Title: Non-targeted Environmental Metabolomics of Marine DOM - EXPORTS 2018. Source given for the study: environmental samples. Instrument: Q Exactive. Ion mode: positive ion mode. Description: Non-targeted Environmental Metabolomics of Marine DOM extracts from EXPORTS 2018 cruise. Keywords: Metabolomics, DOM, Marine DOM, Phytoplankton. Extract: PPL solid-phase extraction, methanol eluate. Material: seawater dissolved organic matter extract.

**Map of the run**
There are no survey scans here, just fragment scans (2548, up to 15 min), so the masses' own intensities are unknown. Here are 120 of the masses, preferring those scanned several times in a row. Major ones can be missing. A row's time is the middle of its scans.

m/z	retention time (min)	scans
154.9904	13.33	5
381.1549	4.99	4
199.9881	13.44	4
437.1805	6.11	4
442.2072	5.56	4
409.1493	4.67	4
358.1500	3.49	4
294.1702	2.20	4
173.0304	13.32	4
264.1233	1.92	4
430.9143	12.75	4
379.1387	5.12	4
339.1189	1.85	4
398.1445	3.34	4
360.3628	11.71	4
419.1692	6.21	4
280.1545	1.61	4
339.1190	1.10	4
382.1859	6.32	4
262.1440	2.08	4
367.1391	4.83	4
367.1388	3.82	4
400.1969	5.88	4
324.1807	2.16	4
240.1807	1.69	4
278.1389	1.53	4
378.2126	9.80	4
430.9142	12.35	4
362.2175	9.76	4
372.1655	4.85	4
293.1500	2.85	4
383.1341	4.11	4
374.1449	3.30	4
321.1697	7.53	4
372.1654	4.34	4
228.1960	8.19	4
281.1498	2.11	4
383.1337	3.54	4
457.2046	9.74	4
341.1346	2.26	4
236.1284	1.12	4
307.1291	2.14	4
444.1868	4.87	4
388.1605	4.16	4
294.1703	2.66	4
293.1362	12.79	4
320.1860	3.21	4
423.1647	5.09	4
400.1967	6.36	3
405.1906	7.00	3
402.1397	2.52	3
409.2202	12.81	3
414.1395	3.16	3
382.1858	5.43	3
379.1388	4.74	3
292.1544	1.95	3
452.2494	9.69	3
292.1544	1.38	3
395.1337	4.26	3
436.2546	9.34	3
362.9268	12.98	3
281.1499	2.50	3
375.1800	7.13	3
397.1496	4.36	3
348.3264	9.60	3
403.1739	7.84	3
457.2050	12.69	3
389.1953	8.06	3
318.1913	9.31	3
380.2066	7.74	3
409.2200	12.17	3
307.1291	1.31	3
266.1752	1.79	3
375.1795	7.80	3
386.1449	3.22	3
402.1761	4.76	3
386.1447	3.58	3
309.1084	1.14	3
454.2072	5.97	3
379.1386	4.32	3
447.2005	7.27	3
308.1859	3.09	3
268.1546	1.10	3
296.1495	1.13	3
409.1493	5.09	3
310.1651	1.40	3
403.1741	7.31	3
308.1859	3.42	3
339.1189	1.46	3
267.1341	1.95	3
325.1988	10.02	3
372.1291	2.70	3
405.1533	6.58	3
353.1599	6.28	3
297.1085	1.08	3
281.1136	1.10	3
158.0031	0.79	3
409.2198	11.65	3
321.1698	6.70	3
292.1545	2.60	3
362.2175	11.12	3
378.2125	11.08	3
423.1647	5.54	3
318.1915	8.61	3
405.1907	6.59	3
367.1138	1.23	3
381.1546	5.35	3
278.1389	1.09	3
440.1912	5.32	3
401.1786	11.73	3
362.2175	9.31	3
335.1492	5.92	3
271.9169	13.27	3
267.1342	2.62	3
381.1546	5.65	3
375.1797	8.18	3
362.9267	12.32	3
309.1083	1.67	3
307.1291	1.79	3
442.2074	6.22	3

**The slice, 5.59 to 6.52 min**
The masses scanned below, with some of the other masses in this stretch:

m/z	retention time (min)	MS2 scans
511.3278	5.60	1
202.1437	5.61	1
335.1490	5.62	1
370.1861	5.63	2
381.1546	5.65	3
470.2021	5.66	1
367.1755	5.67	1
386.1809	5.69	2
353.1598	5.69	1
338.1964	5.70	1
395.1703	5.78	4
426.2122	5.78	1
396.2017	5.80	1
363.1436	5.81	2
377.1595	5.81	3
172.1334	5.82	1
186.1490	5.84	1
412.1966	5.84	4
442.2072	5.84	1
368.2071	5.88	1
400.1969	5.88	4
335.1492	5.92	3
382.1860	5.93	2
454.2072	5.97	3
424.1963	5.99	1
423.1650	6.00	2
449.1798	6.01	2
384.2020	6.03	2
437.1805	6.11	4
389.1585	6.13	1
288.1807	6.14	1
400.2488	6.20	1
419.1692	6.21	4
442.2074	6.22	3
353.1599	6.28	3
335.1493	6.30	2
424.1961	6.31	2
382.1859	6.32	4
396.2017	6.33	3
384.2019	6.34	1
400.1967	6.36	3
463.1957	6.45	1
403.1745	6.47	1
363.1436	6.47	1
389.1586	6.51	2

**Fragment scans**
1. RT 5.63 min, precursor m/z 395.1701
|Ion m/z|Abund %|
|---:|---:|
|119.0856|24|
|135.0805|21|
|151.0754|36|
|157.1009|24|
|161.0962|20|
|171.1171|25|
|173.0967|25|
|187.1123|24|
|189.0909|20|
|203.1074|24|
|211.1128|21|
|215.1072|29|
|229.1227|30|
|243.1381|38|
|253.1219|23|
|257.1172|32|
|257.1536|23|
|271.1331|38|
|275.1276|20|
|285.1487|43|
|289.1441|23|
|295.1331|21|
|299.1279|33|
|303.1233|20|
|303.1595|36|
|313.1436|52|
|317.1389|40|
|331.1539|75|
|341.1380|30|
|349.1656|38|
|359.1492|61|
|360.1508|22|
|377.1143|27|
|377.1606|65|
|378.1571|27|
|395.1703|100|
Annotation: Ion formula C20H27O8+; adduct and structure open. Estimated probability 1.00. Class: Prenol lipids.
Assigned peaks:
- 119.0856: C9H11+
- 135.0805: C9H11O+
- 151.0754: C9H11O2+
- 157.1009: C12H13+
- 161.0962: C11H13O+
- 171.1171: C13H15+
- 173.0967: C12H13O+
- 187.1123: C13H15O+
- 189.0909: C12H13O2+
- 203.1074: C13H15O2+
- 211.1128: C15H15O+
- 215.1072: C14H15O2+
- 229.1227: C15H17O2+
- 243.1381: C16H19O2+
- 253.1219: C17H17O2+
- 257.1172: C16H17O3+
- 257.1536: C17H21O2+
- 271.1331: C17H19O3+
- 275.1276: C16H19O4+
- 285.1487: C18H21O3+
- 289.1441: C17H21O4+
- 295.1331: C19H19O3+
- 299.1279: C18H19O4+
- 303.1233: C17H19O5+ loss of C3H8O3
- 303.1595: C18H23O4+ loss of C2H4O4
- 313.1436: C19H21O4+
- 317.1389: C18H21O5+ loss of C2H6O3
- 331.1539: C19H23O5+ loss of CH2O2 + H2O
- 341.1380: C20H21O5+ loss of 3 H2O
- 349.1656: C19H25O6+ loss of CH2O2
- 359.1492: C20H23O6+ loss of 2 H2O
- 377.1606: C20H25O7+ loss of H2O
- 395.1703: precursor

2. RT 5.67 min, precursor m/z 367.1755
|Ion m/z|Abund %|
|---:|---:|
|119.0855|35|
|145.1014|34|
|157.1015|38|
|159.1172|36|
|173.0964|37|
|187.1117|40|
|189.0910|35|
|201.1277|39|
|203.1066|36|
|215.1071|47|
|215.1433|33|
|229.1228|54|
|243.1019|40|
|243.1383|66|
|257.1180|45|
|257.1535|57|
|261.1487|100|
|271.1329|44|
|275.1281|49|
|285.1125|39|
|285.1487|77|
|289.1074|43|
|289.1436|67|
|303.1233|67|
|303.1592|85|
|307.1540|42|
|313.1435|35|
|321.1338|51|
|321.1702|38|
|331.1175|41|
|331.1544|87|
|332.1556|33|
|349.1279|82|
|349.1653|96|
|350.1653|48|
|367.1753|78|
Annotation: Ion formula C19H27O7+; adduct and structure open. Estimated probability 1.00.
Assigned peaks:
- 119.0855: C9H11+
- 145.1014: C11H13+
- 157.1015: C12H13+
- 159.1172: C12H15+
- 173.0964: C12H13O+
- 187.1117: C13H15O+
- 189.0910: C12H13O2+
- 201.1277: C14H17O+
- 203.1066: C13H15O2+
- 215.1071: C14H15O2+
- 215.1433: C15H19O+
- 229.1228: C15H17O2+
- 243.1383: C16H19O2+
- 257.1180: C16H17O3+
- 257.1535: C17H21O2+
- 261.1487: C16H21O3+
- 271.1329: C17H19O3+
- 275.1281: C16H19O4+ loss of C3H8O3
- 285.1125: C17H17O4+
- 285.1487: C18H21O3+
- 289.1074: C16H17O5+
- 289.1436: C17H21O4+ loss of C2H6O3
- 303.1233: C17H19O5+
- 303.1592: C18H23O4+ loss of CH2O2 + H2O
- 307.1540: C17H23O5+ loss of C2H4O2
- 313.1435: C19H21O4+ loss of 3 H2O
- 321.1338: C17H21O6+ loss of C2H6O
- 321.1702: C18H25O5+ loss of CH2O2
- 331.1544: C19H23O5+ loss of 2 H2O
- 349.1653: C19H25O6+ loss of H2O
- 367.1753: precursor

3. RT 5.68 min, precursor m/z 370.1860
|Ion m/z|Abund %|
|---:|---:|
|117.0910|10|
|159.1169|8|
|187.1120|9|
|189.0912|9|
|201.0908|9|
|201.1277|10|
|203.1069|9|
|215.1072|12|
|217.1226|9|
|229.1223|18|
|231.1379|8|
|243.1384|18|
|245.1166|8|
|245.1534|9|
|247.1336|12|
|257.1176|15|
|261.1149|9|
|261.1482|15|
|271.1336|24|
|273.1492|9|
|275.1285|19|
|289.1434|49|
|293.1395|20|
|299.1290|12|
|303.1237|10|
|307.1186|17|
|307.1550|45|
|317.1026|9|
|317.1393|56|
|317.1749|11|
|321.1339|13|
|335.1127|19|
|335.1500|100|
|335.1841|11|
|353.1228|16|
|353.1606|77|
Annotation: C18H28NO7+; most likely C18H24O7 as [M+NH4]+. No structure assigned. Estimated probability 0.98.
Assigned peaks:
- 117.0910: C6H13O2+
- 159.1169: C12H15+
- 187.1120: C13H15O+
- 189.0912: C12H13O2+
- 201.0908: C13H13O2+
- 201.1277: C14H17O+
- 203.1069: C13H15O2+
- 217.1226: C14H17O2+
- 229.1223: C15H17O2+
- 231.1379: C15H19O2+
- 243.1384: C16H19O2+
- 245.1166: C15H17O3+
- 245.1534: C16H21O2+
- 247.1336: C15H19O3+
- 257.1176: C16H17O3+
- 261.1482: C16H21O3+
- 271.1336: C17H19O3+
- 273.1492: C17H21O3+
- 275.1285: C16H19O4+
- 289.1434: C17H21O4+
- 293.1395: C16H21O5+ loss of C2H7NO2
- 299.1290: C18H19O4+
- 303.1237: C17H19O5+
- 307.1186: C16H19O6+
- 307.1550: C17H23O5+ loss of CH5NO2
- 317.1393: C18H21O5+ loss of 2 H2O + NH3
- 321.1339: C17H21O6+
- 335.1500: C18H23O6+ loss of H2O + NH3
- 353.1606: C18H25O7+ loss of NH3

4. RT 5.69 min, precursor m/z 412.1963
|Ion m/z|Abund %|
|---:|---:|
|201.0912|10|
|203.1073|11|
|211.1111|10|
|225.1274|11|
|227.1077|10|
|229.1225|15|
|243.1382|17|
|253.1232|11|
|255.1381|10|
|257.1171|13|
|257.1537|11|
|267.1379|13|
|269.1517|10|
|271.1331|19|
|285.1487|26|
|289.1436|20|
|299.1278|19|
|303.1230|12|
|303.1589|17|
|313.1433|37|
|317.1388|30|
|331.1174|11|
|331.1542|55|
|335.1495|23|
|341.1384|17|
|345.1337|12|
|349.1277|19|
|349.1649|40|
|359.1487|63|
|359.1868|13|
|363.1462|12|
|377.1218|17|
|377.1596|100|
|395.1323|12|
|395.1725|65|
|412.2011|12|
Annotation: C20H30NO8+; most likely C20H26O8 as [M+NH4]+. No structure assigned. Estimated probability 0.98.
Assigned peaks:
- 201.0912: C13H13O2+
- 203.1073: C13H15O2+
- 211.1111: C15H15O+
- 225.1274: C16H17O+
- 229.1225: C15H17O2+
- 243.1382: C16H19O2+
- 253.1232: C17H17O2+
- 255.1381: C17H19O2+
- 257.1537: C17H21O2+
- 267.1379: C18H19O2+
- 271.1331: C17H19O3+
- 285.1487: C18H21O3+
- 289.1436: C17H21O4+
- 299.1278: C18H19O4+
- 303.1230: C17H19O5+
- 303.1589: C18H23O4+
- 313.1433: C19H21O4+
- 317.1388: C18H21O5+
- 331.1174: C18H19O6+
- 331.1542: C19H23O5+
- 335.1495: C18H23O6+ loss of C2H7NO2
- 341.1384: C20H21O5+
- 345.1337: C19H21O6+
- 349.1277: C18H21O7+
- 349.1649: C19H25O6+ loss of CH5NO2
- 359.1487: C20H23O6+ loss of 2 H2O + NH3
- 377.1596: C20H25O7+ loss of H2O + NH3
- 412.2011: precursor

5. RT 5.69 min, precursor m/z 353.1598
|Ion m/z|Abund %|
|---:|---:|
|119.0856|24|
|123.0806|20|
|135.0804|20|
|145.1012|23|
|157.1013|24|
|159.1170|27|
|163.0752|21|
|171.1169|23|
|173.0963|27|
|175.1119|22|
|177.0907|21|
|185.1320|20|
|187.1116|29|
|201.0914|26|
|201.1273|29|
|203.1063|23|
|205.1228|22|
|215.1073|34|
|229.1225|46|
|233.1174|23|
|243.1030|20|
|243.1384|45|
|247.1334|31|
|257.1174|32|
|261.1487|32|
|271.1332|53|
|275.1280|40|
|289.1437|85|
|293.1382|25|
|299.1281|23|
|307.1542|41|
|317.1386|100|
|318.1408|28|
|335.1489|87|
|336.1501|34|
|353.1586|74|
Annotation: Ion formula C18H25O7+; adduct and structure open. Estimated probability 1.00.
Assigned peaks:
- 119.0856: C9H11+
- 123.0806: C8H11O+
- 135.0804: C9H11O+
- 145.1012: C11H13+
- 157.1013: C12H13+
- 159.1170: C12H15+
- 163.0752: C10H11O2+
- 171.1169: C13H15+
- 173.0963: C12H13O+
- 175.1119: C12H15O+
- 177.0907: C11H13O2+
- 185.1320: C14H17+
- 187.1116: C13H15O+
- 201.0914: C13H13O2+
- 201.1273: C14H17O+
- 203.1063: C13H15O2+
- 205.1228: C13H17O2+
- 215.1073: C14H15O2+
- 229.1225: C15H17O2+
- 233.1174: C14H17O3+
- 243.1384: C16H19O2+
- 247.1334: C15H19O3+
- 257.1174: C16H17O3+
- 261.1487: C16H21O3+ loss of C2H4O4
- 271.1332: C17H19O3+
- 275.1280: C16H19O4+ loss of C2H6O3
- 289.1437: C17H21O4+ loss of CH2O2 + H2O
- 293.1382: C16H21O5+ loss of C2H4O2
- 299.1281: C18H19O4+ loss of 3 H2O
- 307.1542: C17H23O5+ loss of CH2O2
- 317.1386: C18H21O5+ loss of 2 H2O
- 335.1489: C18H23O6+ loss of H2O
- 353.1586: precursor

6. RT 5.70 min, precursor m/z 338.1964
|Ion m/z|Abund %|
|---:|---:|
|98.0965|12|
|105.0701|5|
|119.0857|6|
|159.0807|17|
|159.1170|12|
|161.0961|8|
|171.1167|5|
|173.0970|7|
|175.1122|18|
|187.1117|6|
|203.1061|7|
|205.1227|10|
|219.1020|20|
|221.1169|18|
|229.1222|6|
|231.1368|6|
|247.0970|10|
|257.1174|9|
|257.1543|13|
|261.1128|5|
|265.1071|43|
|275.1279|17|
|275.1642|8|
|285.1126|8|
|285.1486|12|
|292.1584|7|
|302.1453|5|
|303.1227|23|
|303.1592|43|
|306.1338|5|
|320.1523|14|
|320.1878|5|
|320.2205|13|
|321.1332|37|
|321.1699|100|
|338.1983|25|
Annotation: Ion formula C18H28NO5+; adduct and structure open. Estimated probability 1.00.
Assigned peaks:
- 105.0701: C8H9+
- 119.0857: C9H11+
- 159.0807: C11H11O+
- 159.1170: C12H15+
- 161.0961: C11H13O+
- 171.1167: C13H15+
- 173.0970: C12H13O+
- 175.1122: C12H15O+
- 187.1117: C13H15O+
- 203.1061: C13H15O2+
- 205.1227: C13H17O2+
- 219.1020: C13H15O3+
- 221.1169: C13H17O3+
- 229.1222: C15H17O2+
- 257.1174: C16H17O3+
- 257.1543: C17H21O2+
- 261.1128: C15H17O4+
- 265.1071: C14H17O5+ loss of C4H11N
- 275.1279: C16H19O4+
- 275.1642: C17H23O3+ loss of CH5NO2
- 285.1486: C18H21O3+ loss of 2 H2O + NH3
- 303.1592: C18H23O4+ loss of H2O + NH3
- 321.1699: C18H25O5+ loss of NH3
- 338.1983: precursor

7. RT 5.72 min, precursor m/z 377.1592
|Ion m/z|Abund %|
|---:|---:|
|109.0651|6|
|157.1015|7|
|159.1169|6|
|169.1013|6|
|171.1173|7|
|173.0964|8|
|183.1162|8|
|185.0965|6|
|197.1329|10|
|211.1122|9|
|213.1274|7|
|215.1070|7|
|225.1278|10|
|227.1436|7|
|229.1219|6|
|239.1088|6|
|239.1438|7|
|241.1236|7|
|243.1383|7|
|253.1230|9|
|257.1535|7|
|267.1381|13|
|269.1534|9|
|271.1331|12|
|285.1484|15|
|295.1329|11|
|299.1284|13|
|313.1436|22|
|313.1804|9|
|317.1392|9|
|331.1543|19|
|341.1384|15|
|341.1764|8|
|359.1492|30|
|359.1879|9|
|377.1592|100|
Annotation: Ion formula C20H25O7+; adduct and structure open. Estimated probability 1.00.
Assigned peaks:
- 109.0651: C7H9O+
- 157.1015: C12H13+
- 159.1169: C12H15+
- 169.1013: C13H13+
- 171.1173: C13H15+
- 173.0964: C12H13O+
- 183.1162: C14H15+
- 185.0965: C13H13O+
- 197.1329: C15H17+
- 211.1122: C15H15O+
- 213.1274: C15H17O+
- 215.1070: C14H15O2+
- 225.1278: C16H17O+
- 227.1436: C16H19O+
- 229.1219: C15H17O2+
- 239.1438: C17H19O+
- 243.1383: C16H19O2+
- 253.1230: C17H17O2+
- 257.1535: C17H21O2+
- 267.1381: C18H19O2+
- 269.1534: C18H21O2+
- 271.1331: C17H19O3+
- 285.1484: C18H21O3+ loss of C2H4O4
- 295.1329: C19H19O3+
- 299.1284: C18H19O4+ loss of C2H6O3
- 313.1436: C19H21O4+ loss of CH2O2 + H2O
- 317.1392: C18H21O5+ loss of C2H4O2
- 331.1543: C19H23O5+ loss of CH2O2
- 341.1384: C20H21O5+ loss of 2 H2O
- 359.1492: C20H23O6+ loss of H2O
- 377.1592: precursor

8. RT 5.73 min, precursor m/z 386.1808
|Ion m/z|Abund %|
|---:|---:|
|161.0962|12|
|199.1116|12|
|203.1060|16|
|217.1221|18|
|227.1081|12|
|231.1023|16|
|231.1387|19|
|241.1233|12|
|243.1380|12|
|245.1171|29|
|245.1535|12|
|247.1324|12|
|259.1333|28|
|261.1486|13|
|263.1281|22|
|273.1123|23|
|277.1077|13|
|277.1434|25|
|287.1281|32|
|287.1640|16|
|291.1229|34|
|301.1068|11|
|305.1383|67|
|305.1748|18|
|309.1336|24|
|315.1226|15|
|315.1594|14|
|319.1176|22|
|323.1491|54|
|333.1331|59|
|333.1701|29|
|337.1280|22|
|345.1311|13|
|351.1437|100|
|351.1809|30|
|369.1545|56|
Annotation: C18H28NO8+; most likely C18H24O8 as [M+NH4]+. No structure assigned. Estimated probability 0.98.
Assigned peaks:
- 161.0962: C11H13O+
- 199.1116: C14H15O+
- 203.1060: C13H15O2+
- 217.1221: C14H17O2+
- 231.1387: C15H19O2+
- 241.1233: C16H17O2+
- 243.1380: C16H19O2+
- 245.1171: C15H17O3+
- 245.1535: C16H21O2+
- 247.1324: C15H19O3+
- 259.1333: C16H19O3+
- 261.1486: C16H21O3+
- 263.1281: C15H19O4+
- 273.1123: C16H17O4+
- 277.1077: C15H17O5+
- 277.1434: C16H21O4+
- 287.1281: C17H19O4+
- 291.1229: C16H19O5+
- 301.1068: C17H17O5+
- 305.1383: C17H21O5+
- 309.1336: C16H21O6+ loss of C2H7NO2
- 315.1226: C18H19O5+
- 319.1176: C17H19O6+
- 323.1491: C17H23O6+ loss of CH5NO2
- 333.1331: C18H21O6+ loss of 2 H2O + NH3
- 337.1280: C17H21O7+
- 351.1437: C18H23O7+ loss of H2O + NH3
- 369.1545: C18H25O8+ loss of NH3

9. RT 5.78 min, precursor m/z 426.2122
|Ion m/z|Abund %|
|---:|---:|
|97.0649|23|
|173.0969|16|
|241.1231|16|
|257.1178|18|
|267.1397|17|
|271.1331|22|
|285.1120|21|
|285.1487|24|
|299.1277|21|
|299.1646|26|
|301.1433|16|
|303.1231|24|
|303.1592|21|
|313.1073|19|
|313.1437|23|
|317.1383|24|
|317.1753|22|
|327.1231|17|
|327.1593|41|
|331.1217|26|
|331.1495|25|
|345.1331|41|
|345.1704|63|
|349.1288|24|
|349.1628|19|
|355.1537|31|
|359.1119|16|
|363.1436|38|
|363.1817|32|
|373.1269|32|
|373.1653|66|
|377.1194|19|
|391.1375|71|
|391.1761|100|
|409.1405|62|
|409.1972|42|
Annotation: C21H32NO8+; most likely C21H28O8 as [M+NH4]+. No structure assigned. Estimated probability 0.96.
Assigned peaks:
- 97.0649: C6H9O+
- 173.0969: C12H13O+
- 285.1487: C18H21O3+
- 299.1277: C18H19O4+
- 299.1646: C19H23O3+
- 301.1433: C18H21O4+
- 303.1592: C18H23O4+
- 313.1073: C18H17O5+
- 313.1437: C19H21O4+
- 317.1383: C18H21O5+
- 317.1753: C19H25O4+
- 327.1231: C19H19O5+
- 327.1593: C20H23O4+
- 345.1331: C19H21O6+
- 345.1704: C20H25O5+
- 349.1288: C18H21O7+
- 355.1537: C21H23O5+
- 363.1436: C19H23O7+
- 373.1653: C21H25O6+ loss of 2 H2O + NH3
- 391.1761: C21H27O7+ loss of H2O + NH3

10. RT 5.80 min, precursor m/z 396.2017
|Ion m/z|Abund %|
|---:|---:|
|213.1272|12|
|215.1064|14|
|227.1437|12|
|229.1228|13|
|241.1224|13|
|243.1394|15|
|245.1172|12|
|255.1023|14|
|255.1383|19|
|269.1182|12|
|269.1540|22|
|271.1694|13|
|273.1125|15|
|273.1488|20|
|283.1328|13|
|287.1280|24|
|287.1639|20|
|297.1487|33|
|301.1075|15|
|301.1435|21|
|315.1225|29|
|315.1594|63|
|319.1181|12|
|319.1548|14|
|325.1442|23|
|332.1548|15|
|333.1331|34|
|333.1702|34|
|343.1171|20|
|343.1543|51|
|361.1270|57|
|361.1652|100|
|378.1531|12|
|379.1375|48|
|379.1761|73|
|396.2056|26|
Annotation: C20H30NO7+; most likely C20H26O7 as [M+NH4]+. No structure assigned. Estimated probability 0.99.
Assigned peaks:
- 213.1272: C15H17O+
- 215.1064: C14H15O2+
- 227.1437: C16H19O+
- 229.1228: C15H17O2+
- 245.1172: C15H17O3+
- 255.1383: C17H19O2+
- 269.1182: C17H17O3+
- 269.1540: C18H21O2+
- 271.1694: C18H23O2+
- 273.1488: C17H21O3+
- 283.1328: C18H19O3+
- 287.1280: C17H19O4+
- 287.1639: C18H23O3+
- 297.1487: C19H21O3+
- 301.1075: C17H17O5+
- 301.1435: C18H21O4+
- 315.1225: C18H19O5+
- 315.1594: C19H23O4+
- 319.1181: C17H19O6+
- 319.1548: C18H23O5+ loss of C2H7NO2
- 325.1442: C20H21O4+
- 333.1331: C18H21O6+
- 333.1702: C19H25O5+ loss of CH5NO2
- 343.1543: C20H23O5+ loss of 2 H2O + NH3
- 361.1652: C20H25O6+ loss of H2O + NH3
- 379.1761: C20H27O7+ loss of NH3
- 396.2056: precursor

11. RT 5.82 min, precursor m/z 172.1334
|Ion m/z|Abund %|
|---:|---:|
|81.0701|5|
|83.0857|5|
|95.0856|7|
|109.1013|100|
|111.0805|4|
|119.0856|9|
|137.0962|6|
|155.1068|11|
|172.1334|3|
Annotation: C9H18NO2+; most likely C9H14O2 as [M+NH4]+. No structure assigned. Estimated probability 0.83.
Assigned peaks:
- 81.0701: C6H9+ loss of C3H9NO2
- 83.0857: C6H11+ loss of C3H7NO2
- 95.0856: C7H11+ loss of C2H7NO2
- 109.1013: C8H13+ loss of CH5NO2
- 111.0805: C7H11O+ loss of C2H7NO
- 119.0856: C9H11+ loss of 2 H2O + NH3
- 137.0962: C9H13O+ loss of H2O + NH3
- 155.1068: C9H15O2+ loss of NH3
- 172.1334: precursor

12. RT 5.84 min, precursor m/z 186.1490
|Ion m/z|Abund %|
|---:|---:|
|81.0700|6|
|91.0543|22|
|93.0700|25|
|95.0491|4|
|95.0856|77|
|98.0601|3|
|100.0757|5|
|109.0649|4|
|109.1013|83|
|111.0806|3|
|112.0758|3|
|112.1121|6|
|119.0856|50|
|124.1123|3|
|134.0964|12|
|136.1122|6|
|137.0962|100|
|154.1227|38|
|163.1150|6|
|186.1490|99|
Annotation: Ion formula C10H20NO2+; adduct and structure open. Estimated probability 1.00.
Assigned peaks:
- 81.0700: C6H9+
- 91.0543: C7H7+
- 93.0700: C7H9+
- 95.0491: C6H7O+
- 95.0856: C7H11+ loss of C3H9NO2
- 100.0757: C5H10NO+ loss of C5H10O
- 109.0649: C7H9O+
- 109.1013: C8H13+ loss of C2H7NO2
- 112.1121: C7H14N+ loss of C3H6O2
- 119.0856: C9H11+
- 134.0964: C9H12N+
- 136.1122: C9H14N+
- 137.0962: C9H13O+
- 154.1227: C9H16NO+ loss of CH4O
- 186.1490: precursor

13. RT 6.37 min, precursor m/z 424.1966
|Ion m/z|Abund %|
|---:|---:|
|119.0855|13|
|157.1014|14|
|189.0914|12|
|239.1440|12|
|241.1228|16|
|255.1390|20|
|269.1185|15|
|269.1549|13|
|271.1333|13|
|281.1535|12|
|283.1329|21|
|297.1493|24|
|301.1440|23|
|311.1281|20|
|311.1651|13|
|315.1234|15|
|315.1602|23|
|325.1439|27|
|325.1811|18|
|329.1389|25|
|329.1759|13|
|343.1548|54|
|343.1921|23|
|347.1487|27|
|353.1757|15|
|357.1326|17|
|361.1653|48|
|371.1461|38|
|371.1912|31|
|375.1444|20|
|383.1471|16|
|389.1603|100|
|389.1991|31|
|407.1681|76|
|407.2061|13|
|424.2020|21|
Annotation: C21H30NO8+; most likely C21H26O8 as [M+NH4]+. No structure assigned. Estimated probability 0.94.
Assigned peaks:
- 119.0855: C9H11+
- 157.1014: C12H13+
- 189.0914: C12H13O2+
- 239.1440: C17H19O+
- 241.1228: C16H17O2+
- 255.1390: C17H19O2+
- 271.1333: C17H19O3+
- 281.1535: C19H21O2+
- 283.1329: C18H19O3+
- 297.1493: C19H21O3+
- 301.1440: C18H21O4+
- 311.1281: C19H19O4+
- 311.1651: C20H23O3+
- 315.1234: C18H19O5+
- 315.1602: C19H23O4+
- 325.1439: C20H21O4+
- 329.1389: C19H21O5+
- 329.1759: C20H25O4+ loss of CH5NO4
- 343.1548: C20H23O5+
- 347.1487: C19H23O6+ loss of C2H7NO2
- 357.1326: C20H21O6+
- 361.1653: C20H25O6+ loss of CH5NO2
- 375.1444: C20H23O7+
- 389.1603: C21H25O7+ loss of H2O + NH3
- 424.2020: precursor

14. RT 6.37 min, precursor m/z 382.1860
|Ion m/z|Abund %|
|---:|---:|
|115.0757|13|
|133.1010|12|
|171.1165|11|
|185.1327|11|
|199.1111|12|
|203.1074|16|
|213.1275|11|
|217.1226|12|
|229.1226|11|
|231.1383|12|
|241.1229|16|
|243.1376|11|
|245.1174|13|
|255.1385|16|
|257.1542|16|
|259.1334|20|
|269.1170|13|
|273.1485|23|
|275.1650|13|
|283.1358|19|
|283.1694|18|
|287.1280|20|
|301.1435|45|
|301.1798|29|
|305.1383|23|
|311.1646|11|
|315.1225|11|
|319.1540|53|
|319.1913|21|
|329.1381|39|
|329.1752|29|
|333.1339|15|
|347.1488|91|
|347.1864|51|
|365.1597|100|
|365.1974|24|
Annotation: C19H28NO7+; most likely C19H24O7 as [M+NH4]+. No structure assigned. Estimated probability 0.94.
Assigned peaks:
- 115.0757: C6H11O2+
- 133.1010: C10H13+
- 171.1165: C13H15+
- 185.1327: C14H17+
- 199.1111: C14H15O+
- 203.1074: C13H15O2+
- 213.1275: C15H17O+
- 217.1226: C14H17O2+
- 229.1226: C15H17O2+
- 231.1383: C15H19O2+
- 241.1229: C16H17O2+
- 243.1376: C16H19O2+
- 245.1174: C15H17O3+
- 255.1385: C17H19O2+
- 257.1542: C17H21O2+
- 259.1334: C16H19O3+
- 269.1170: C17H17O3+
- 273.1485: C17H21O3+
- 275.1650: C17H23O3+
- 287.1280: C17H19O4+
- 301.1435: C18H21O4+
- 305.1383: C17H21O5+ loss of C2H7NO2
- 315.1225: C18H19O5+
- 319.1540: C18H23O5+ loss of CH5NO2
- 329.1381: C19H21O5+ loss of 2 H2O + NH3
- 333.1339: C18H21O6+
- 347.1488: C19H23O6+ loss of H2O + NH3
- 365.1597: C19H25O7+ loss of NH3

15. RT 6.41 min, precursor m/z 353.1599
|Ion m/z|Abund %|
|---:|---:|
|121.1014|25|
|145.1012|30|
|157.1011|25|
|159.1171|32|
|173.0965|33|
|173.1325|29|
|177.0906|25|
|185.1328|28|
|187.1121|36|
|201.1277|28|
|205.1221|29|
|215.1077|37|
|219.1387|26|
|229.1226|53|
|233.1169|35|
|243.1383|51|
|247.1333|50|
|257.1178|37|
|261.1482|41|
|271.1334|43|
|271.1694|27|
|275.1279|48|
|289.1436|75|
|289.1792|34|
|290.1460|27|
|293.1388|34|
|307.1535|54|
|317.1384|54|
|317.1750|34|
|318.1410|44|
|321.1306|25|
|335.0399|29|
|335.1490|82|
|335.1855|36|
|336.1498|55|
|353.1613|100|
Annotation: C18H25O7+; most likely C18H24O7 as [M+H]+. No structure assigned. Estimated probability 0.94.
Assigned peaks:
- 121.1014: C9H13+
- 145.1012: C11H13+
- 157.1011: C12H13+
- 159.1171: C12H15+
- 173.0965: C12H13O+
- 173.1325: C13H17+
- 177.0906: C11H13O2+
- 185.1328: C14H17+
- 187.1121: C13H15O+
- 201.1277: C14H17O+
- 205.1221: C13H17O2+
- 215.1077: C14H15O2+
- 219.1387: C14H19O2+
- 229.1226: C15H17O2+
- 233.1169: C14H17O3+
- 243.1383: C16H19O2+
- 247.1333: C15H19O3+
- 257.1178: C16H17O3+
- 261.1482: C16H21O3+ loss of C2H4O4
- 271.1334: C17H19O3+
- 275.1279: C16H19O4+ loss of C2H6O3
- 289.1436: C17H21O4+ loss of CH2O2 + H2O
- 293.1388: C16H21O5+ loss of C2H4O2
- 307.1535: C17H23O5+ loss of CH2O2
- 317.1384: C18H21O5+ loss of 2 H2O
- 335.1490: C18H23O6+ loss of H2O
- 353.1613: precursor

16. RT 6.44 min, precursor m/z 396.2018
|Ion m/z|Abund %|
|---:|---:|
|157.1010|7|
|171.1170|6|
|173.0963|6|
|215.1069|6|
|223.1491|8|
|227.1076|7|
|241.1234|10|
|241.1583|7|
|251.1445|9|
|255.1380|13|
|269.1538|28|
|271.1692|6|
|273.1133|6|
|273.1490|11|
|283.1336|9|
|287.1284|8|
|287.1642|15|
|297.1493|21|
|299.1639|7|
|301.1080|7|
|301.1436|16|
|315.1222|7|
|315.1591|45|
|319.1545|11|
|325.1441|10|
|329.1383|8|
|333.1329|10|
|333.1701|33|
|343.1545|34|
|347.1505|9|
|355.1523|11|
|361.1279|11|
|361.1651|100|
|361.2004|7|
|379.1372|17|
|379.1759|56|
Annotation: C20H30NO7+; most likely C20H26O7 as [M+NH4]+. No structure assigned. Estimated probability 0.97.
Assigned peaks:
- 157.1010: C12H13+
- 171.1170: C13H15+
- 173.0963: C12H13O+
- 215.1069: C14H15O2+
- 223.1491: C17H19+
- 241.1583: C17H21O+
- 255.1380: C17H19O2+
- 269.1538: C18H21O2+
- 271.1692: C18H23O2+
- 273.1490: C17H21O3+
- 283.1336: C18H19O3+
- 287.1284: C17H19O4+
- 287.1642: C18H23O3+
- 297.1493: C19H21O3+
- 299.1639: C19H23O3+
- 301.1080: C17H17O5+
- 301.1436: C18H21O4+
- 315.1222: C18H19O5+
- 315.1591: C19H23O4+
- 319.1545: C18H23O5+ loss of C2H7NO2
- 325.1441: C20H21O4+
- 329.1383: C19H21O5+
- 333.1329: C18H21O6+
- 333.1701: C19H25O5+ loss of CH5NO2
- 343.1545: C20H23O5+ loss of 2 H2O + NH3
- 361.1651: C20H25O6+ loss of H2O + NH3
- 379.1759: C20H27O7+ loss of NH3

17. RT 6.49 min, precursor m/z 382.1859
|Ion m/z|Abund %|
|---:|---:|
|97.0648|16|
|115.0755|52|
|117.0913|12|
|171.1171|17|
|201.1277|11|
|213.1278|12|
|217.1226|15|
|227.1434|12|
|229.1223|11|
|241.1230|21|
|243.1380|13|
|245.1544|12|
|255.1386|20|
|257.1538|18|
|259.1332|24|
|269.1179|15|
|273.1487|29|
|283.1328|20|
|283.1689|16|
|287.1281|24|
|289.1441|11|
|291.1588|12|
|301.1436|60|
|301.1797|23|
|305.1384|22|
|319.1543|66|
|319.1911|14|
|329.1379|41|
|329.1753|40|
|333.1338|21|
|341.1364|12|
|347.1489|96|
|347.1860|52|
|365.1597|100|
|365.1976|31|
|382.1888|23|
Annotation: C19H28NO7+; most likely C19H24O7 as [M+NH4]+. No structure assigned. Estimated probability 0.93.
Assigned peaks:
- 97.0648: C6H9O+
- 115.0755: C6H11O2+
- 117.0913: C6H13O2+
- 171.1171: C13H15+
- 201.1277: C14H17O+
- 213.1278: C15H17O+
- 217.1226: C14H17O2+
- 227.1434: C16H19O+
- 229.1223: C15H17O2+
- 241.1230: C16H17O2+
- 243.1380: C16H19O2+
- 245.1544: C16H21O2+
- 255.1386: C17H19O2+
- 257.1538: C17H21O2+
- 259.1332: C16H19O3+
- 269.1179: C17H17O3+
- 273.1487: C17H21O3+
- 283.1328: C18H19O3+
- 287.1281: C17H19O4+
- 289.1441: C17H21O4+ loss of C2H7NO3
- 291.1588: C17H23O4+ loss of C2H5NO3
- 301.1436: C18H21O4+
- 305.1384: C17H21O5+ loss of C2H7NO2
- 319.1543: C18H23O5+ loss of CH5NO2
- 329.1379: C19H21O5+ loss of 2 H2O + NH3
- 333.1338: C18H21O6+
- 347.1489: C19H23O6+ loss of H2O + NH3
- 365.1597: C19H25O7+ loss of NH3
- 382.1888: precursor

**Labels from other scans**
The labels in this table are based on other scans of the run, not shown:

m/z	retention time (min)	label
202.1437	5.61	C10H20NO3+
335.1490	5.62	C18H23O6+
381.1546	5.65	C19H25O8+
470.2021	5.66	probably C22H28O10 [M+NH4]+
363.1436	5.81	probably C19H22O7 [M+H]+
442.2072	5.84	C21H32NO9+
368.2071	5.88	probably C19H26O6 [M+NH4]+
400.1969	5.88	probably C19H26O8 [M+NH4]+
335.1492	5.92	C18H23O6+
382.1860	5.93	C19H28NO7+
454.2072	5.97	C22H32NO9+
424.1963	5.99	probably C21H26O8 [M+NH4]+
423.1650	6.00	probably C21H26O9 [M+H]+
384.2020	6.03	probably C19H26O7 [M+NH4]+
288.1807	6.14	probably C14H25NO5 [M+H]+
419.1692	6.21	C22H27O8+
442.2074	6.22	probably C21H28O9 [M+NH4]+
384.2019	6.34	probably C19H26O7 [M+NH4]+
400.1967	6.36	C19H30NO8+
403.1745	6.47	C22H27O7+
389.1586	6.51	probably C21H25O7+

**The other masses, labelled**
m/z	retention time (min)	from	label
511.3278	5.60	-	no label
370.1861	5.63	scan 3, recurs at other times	probably C18H24O7 [M+NH4]+ (perhaps background, or a peak's tail)
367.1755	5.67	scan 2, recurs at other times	C19H27O7+ (perhaps background, or a peak's tail)
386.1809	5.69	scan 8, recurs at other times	probably C18H24O8 [M+NH4]+ (perhaps background, or a peak's tail)
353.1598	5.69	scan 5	C18H25O7+
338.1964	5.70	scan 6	C18H28NO5+
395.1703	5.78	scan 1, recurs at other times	C20H27O8+ (perhaps background, or a peak's tail)
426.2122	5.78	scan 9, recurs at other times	probably C21H28O8 [M+NH4]+ (perhaps background, or a peak's tail)
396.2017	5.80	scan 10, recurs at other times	probably C20H26O7 [M+NH4]+ (perhaps background, or a peak's tail)
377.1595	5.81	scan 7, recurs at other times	C20H25O7+ (perhaps background, or a peak's tail)
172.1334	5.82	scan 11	probably C9H14O2 [M+NH4]+
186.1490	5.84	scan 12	C10H20NO2+
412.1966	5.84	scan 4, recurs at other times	probably C20H26O8 [M+NH4]+ (perhaps background, or a peak's tail)
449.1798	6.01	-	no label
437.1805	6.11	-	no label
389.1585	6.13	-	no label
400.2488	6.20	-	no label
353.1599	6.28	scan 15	probably C18H24O7 [M+H]+
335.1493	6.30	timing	probably [M+H-H2O]+ of the molecule that gives 353.1599 (C18H24O7)
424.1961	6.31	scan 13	probably C21H26O8 [M+NH4]+
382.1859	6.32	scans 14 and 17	probably C19H24O7 [M+NH4]+
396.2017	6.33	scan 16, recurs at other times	probably C20H26O7 [M+NH4]+ (perhaps background, or a peak's tail)
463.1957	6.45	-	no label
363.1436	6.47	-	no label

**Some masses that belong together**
- At 6.28 min, 2 masses probably come from one molecule, C18H24O7: 353.1599 [M+H]+ and 335.1493 [M+H-H2O]+.